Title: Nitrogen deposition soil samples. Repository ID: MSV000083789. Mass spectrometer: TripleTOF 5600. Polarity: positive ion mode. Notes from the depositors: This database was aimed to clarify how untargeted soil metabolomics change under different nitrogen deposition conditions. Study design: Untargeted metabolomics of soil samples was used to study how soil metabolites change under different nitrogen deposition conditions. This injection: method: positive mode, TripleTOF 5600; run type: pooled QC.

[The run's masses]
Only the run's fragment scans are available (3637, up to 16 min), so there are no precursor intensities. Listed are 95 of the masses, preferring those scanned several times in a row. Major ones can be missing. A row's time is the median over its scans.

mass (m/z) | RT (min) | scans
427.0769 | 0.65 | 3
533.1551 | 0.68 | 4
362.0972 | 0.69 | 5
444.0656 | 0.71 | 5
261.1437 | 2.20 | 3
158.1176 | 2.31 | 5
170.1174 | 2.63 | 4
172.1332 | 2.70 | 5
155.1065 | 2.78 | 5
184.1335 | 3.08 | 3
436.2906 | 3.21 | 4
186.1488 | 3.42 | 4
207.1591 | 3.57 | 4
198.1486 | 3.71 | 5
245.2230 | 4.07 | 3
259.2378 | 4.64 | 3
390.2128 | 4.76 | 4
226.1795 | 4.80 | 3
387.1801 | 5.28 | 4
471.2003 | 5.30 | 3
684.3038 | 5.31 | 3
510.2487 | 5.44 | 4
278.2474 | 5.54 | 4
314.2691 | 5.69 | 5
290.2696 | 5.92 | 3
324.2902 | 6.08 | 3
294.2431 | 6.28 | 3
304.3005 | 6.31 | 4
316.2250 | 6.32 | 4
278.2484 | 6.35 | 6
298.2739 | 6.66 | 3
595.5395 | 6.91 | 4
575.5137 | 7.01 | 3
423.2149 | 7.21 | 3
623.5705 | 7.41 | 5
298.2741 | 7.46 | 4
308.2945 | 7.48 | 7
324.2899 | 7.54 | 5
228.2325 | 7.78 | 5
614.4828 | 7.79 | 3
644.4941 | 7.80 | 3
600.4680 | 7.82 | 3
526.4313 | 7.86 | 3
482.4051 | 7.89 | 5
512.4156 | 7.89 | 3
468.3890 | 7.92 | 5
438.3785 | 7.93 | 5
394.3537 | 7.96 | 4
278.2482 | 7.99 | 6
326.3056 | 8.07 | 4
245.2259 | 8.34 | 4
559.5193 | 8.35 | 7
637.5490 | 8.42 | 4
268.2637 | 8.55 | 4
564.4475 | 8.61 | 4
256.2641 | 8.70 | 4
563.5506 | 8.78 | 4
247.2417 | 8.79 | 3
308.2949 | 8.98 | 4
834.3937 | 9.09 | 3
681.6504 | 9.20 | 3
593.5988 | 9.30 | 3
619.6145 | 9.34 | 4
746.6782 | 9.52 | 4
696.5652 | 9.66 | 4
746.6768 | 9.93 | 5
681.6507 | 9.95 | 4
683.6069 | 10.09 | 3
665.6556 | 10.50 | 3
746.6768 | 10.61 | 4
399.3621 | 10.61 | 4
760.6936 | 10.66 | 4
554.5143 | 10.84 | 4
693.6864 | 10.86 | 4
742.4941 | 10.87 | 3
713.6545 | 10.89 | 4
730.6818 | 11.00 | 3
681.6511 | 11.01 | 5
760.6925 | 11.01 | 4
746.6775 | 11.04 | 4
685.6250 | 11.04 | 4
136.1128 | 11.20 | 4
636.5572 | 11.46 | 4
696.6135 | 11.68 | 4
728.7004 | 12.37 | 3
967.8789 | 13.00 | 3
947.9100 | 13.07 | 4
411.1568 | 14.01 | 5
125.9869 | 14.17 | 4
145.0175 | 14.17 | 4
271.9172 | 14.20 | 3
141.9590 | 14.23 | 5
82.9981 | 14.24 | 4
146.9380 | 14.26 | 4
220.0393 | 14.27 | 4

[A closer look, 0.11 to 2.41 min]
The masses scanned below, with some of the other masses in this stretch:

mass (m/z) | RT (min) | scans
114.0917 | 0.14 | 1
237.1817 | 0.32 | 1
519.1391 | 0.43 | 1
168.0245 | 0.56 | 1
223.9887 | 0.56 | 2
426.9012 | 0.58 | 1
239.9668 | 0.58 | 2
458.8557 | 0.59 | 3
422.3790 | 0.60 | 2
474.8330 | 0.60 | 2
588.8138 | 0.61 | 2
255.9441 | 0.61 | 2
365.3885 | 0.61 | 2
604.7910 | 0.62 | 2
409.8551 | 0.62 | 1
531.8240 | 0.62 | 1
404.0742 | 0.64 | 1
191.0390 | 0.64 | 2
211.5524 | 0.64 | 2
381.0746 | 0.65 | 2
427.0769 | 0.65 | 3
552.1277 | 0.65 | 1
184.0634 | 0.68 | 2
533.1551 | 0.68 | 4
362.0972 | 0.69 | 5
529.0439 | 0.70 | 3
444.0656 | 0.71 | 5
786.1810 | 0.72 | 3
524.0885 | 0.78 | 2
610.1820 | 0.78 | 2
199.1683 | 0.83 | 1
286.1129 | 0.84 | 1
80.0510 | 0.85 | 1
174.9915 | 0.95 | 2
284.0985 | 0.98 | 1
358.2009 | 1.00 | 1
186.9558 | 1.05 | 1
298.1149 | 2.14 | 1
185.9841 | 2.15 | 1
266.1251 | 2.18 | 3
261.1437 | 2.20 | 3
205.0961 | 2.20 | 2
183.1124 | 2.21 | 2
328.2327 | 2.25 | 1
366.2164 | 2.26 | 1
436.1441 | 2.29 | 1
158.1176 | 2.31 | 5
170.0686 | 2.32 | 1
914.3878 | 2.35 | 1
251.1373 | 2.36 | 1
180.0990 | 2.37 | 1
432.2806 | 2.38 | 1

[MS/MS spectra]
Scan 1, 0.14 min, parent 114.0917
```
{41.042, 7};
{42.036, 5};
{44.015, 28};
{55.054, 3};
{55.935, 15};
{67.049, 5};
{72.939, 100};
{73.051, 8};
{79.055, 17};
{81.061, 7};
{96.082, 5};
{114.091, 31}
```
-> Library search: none. Formula: undetermined. Precursor loses H2O + NH3 to 79.055. Small ions: 96.082 C6H10N+.

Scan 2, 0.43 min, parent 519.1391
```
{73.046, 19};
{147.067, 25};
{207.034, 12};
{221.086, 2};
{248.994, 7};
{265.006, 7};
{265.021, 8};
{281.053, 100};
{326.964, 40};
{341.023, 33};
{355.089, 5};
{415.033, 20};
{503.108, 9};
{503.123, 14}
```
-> Reads as siloxane background ion. Estimated probability 0.95.

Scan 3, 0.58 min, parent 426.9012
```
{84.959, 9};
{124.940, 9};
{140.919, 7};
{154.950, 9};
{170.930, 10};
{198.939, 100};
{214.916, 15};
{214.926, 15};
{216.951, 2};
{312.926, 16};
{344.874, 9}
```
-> Reads as inorganic or metal-containing ion. Estimated probability 0.80.

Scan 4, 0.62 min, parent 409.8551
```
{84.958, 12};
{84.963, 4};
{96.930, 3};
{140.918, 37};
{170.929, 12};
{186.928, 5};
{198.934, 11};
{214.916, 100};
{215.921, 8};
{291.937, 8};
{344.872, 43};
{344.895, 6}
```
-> Reads as inorganic or metal-containing ion. Estimated probability 0.80.

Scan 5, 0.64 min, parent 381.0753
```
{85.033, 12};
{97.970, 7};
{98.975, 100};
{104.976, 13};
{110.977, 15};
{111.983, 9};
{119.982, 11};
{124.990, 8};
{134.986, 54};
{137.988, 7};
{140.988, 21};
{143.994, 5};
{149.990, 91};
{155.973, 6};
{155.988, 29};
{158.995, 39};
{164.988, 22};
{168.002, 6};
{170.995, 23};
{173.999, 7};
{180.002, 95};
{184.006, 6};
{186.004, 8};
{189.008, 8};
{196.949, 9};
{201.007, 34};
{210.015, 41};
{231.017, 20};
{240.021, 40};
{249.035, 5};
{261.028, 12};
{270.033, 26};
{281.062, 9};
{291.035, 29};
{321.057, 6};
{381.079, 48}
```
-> Reads as calcium adduct ion (CaC9H25O11S+). Estimated probability 0.56.

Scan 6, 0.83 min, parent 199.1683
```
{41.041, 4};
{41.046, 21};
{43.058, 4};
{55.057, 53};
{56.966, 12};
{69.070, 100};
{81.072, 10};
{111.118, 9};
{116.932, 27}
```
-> Ion formula probably C12H23O2+. The call may need more than this one scan. Much of the strong signal is not assigned to this ion.

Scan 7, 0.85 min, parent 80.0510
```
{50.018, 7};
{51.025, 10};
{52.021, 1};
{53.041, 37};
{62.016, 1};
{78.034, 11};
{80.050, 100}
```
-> Ion formula C5H6N+; adduct and structure open.

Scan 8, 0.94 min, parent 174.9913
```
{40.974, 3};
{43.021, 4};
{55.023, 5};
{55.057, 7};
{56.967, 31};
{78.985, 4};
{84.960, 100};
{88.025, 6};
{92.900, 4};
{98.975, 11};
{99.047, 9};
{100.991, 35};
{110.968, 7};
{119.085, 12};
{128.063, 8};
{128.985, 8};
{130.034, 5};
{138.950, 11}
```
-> Reads as inorganic or metal-containing ion. Estimated probability 0.80.

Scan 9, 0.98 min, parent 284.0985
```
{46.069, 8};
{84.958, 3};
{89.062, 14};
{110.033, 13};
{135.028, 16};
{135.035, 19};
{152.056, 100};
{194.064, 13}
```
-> [M+H]+ of C10H13N5O5, probably Guanosine, Nc1nc2c(ncn2C2OC(CO)C(O)C2O)c(=O)[nH]1. Estimated probability 0.70.
Candidates for C10H13N5O5 [M+H]+, with the chance of each: 70% Guanosine, Nc1nc2c(ncn2C2OC(CO)C(O)C2O)c(=O)[nH]1; 30% something else
Annotated peaks: 135.028 = C4H7O5+ loss of C6H7N5

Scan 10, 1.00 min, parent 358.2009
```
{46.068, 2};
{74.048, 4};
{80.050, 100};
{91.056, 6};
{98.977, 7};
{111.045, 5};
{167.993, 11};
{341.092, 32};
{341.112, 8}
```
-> Ion formula probably C21H28NO4+. Estimated probability 0.63.
Annotated peaks: 80.050 = C5H6N+; 111.045 = C6H7O2+

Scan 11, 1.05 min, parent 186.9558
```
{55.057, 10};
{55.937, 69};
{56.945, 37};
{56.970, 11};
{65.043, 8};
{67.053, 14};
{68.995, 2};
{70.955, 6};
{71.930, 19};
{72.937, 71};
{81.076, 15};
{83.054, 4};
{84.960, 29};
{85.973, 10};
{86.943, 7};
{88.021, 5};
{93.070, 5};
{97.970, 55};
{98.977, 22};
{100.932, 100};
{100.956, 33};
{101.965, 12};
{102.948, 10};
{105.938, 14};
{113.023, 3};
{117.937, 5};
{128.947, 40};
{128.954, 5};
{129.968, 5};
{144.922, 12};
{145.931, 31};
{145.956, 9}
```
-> Reads as inorganic or metal-containing ion. Estimated probability 0.80.

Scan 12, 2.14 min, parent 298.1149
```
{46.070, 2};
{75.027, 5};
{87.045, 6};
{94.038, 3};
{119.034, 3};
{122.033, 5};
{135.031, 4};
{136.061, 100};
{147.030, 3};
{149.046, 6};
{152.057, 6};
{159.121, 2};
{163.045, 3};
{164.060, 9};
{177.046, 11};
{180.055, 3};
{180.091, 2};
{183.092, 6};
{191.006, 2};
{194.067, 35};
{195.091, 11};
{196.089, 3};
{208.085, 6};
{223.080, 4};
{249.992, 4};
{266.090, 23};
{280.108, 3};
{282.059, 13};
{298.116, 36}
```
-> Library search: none. Candidate ion formulas, none certain: C9H21N3O6P+, score 0.11. Precursor loses CH4O to 266.090, C6H10O5 to 136.061. Small ions: 87.045 C4H7O2+.

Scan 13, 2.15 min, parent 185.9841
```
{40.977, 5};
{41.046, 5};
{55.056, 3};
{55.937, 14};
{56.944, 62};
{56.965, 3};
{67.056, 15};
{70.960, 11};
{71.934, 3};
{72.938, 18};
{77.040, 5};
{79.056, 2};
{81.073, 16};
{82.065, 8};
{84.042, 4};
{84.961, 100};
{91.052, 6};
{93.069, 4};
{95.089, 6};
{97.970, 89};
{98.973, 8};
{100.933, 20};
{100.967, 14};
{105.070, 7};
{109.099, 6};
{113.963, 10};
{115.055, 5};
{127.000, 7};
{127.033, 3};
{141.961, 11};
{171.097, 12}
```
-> Reads as inorganic or metal-containing ion. Estimated probability 0.80.

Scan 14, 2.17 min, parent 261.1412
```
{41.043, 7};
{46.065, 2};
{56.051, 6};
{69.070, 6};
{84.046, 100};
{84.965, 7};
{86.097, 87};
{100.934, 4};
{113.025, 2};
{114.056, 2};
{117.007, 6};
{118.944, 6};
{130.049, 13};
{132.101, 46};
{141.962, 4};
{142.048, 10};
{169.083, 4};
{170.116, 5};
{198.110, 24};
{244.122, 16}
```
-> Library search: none. Formula: undetermined. Small ions: 86.097 C5H12N+, 69.070 C5H9+. Commonly read as 86.097 (leucine or isoleucine immonium), though other structures fit.

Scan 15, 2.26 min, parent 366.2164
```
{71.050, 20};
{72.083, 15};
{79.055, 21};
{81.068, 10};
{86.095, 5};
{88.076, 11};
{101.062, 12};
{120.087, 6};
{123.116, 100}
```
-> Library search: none. Candidate ion formulas, none certain: C22H28N3O2+, score 0.16. Small ions: 88.076 C4H10NO+, 86.095 C5H12N+, 79.055 C6H7+, 71.050 C4H7O+.

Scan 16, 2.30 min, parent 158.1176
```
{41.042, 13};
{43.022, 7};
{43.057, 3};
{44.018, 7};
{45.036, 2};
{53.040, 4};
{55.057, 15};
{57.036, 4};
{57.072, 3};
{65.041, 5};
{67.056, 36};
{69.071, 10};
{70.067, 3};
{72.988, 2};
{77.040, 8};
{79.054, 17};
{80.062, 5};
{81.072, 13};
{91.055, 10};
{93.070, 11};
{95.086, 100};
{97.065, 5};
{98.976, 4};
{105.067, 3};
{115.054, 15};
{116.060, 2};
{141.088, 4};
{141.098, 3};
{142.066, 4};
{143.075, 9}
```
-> Ion formula C8H16NO2+; adduct and structure open. This scan alone may not settle the call. Estimated probability 0.96.
Annotated peaks: 79.054 = C6H7+; 91.055 = C7H7+; 93.070 = C7H9+; 95.086 = C7H11+ loss of CH5NO2; 97.065 = C6H9O+ loss of C2H7NO

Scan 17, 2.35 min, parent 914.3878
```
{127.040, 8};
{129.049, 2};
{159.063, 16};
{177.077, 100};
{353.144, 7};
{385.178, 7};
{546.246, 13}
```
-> Ion formula probably C39H64NO23+. Estimated probability 0.69.
Annotated peaks: 127.040 = C6H7O3+; 177.077 = C7H13O5+; 353.144 = C14H25O10+; 385.178 = C26H25O3+

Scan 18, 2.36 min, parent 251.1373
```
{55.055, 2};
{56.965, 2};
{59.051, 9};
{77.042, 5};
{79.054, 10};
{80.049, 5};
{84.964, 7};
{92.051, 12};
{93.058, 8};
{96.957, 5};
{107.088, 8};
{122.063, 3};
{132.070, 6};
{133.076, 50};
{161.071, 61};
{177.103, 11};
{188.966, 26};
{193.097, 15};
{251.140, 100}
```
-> Ion formula probably C13H19N2O3+. This scan alone may not settle the call. Estimated probability 0.77.
Annotated peaks: 79.054 = C6H7+ loss of C7H12N2O3; 80.049 = C5H6N+ loss of C8H13NO3; 93.058 = C6H7N+•; 133.076 = C8H9N2+ loss of C5H10O3; 161.071 = C9H9N2O+ loss of C4H10O2; 177.103 = C10H13N2O+ loss of C3H6O2; 193.097 = C10H13N2O2+ loss of C3H6O; 251.140 = precursor

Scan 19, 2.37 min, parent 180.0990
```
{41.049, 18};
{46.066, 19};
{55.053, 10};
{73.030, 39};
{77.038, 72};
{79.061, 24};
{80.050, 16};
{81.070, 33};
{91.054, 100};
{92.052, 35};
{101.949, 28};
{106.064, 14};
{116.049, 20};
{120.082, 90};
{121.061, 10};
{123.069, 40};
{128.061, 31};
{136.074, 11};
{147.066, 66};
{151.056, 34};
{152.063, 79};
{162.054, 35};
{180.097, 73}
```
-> C8H15NNaO2+; most likely C8H15NO2 as [M+Na]+. No structure assigned. Another ion of the same compound would help confirm this. Estimated probability 0.90.
Annotated peaks: 46.066 = C2H8N+ loss of C6H7NaO2; 55.053 = C4H7+ loss of C4H8NNaO2; 73.030 = C3H5O2+ loss of C5H10NNa; 77.038 = C6H5+; 80.050 = C5H6N+; 81.070 = C6H9+ loss of C2H6NNaO2; 91.054 = C7H7+; 120.082 = C8H10N+; 136.074 = C6H11NNaO+ loss of C2H4O

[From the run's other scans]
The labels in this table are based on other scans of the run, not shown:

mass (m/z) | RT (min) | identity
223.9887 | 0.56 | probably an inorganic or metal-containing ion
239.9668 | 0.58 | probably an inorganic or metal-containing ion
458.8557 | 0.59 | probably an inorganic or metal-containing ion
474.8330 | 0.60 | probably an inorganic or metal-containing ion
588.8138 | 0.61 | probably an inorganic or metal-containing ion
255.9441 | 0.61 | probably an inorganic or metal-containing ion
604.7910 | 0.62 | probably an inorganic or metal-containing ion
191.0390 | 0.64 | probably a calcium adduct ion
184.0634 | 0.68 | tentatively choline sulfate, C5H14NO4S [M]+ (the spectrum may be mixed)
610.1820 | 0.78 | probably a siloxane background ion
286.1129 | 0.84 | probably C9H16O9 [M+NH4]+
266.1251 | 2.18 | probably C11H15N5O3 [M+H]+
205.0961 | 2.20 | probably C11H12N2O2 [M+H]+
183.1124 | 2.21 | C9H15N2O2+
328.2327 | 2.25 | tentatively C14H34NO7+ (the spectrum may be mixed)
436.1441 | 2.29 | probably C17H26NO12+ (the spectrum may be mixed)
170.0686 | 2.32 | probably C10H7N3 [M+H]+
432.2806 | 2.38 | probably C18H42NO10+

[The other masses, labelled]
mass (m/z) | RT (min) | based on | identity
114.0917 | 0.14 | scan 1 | not assigned
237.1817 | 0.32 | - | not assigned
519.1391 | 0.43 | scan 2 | probably a siloxane background ion
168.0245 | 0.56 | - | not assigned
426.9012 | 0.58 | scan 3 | probably an inorganic or metal-containing ion
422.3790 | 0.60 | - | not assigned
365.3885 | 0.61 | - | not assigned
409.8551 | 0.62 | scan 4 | probably an inorganic or metal-containing ion
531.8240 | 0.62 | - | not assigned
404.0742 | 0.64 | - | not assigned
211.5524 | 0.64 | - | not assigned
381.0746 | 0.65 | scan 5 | probably a calcium adduct ion
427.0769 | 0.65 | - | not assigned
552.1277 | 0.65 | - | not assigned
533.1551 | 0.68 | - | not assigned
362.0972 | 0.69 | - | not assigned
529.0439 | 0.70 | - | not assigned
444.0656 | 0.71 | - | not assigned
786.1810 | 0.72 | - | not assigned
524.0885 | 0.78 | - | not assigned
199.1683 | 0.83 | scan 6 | tentatively C12H23O2+ (the spectrum may be mixed)
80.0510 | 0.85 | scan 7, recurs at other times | probably C5H6N+ (perhaps background, or a peak's tail)
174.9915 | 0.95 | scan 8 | probably an inorganic or metal-containing ion
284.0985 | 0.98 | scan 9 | likely Guanosine, C10H13N5O5 [M+H]+
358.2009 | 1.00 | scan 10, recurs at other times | tentatively C21H28NO4+ (perhaps background, or a peak's tail)
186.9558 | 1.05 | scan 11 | probably an inorganic or metal-containing ion
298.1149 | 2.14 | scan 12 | not assigned
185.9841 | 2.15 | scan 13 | probably an inorganic or metal-containing ion
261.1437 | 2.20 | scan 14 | not assigned
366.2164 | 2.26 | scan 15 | not assigned
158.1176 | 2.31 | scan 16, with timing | probably [M+H]+ of the molecule that gives 180.0990 (C8H15NO2)
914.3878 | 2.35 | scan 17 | tentatively C39H64NO23+
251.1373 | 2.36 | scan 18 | tentatively C13H19N2O3+
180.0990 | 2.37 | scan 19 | probably C8H15NO2 [M+Na]+

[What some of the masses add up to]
- At 2.37 min, 2 masses probably come from one molecule, C8H15NO2: 180.0990 [M+Na]+ and 158.1176 [M+H]+.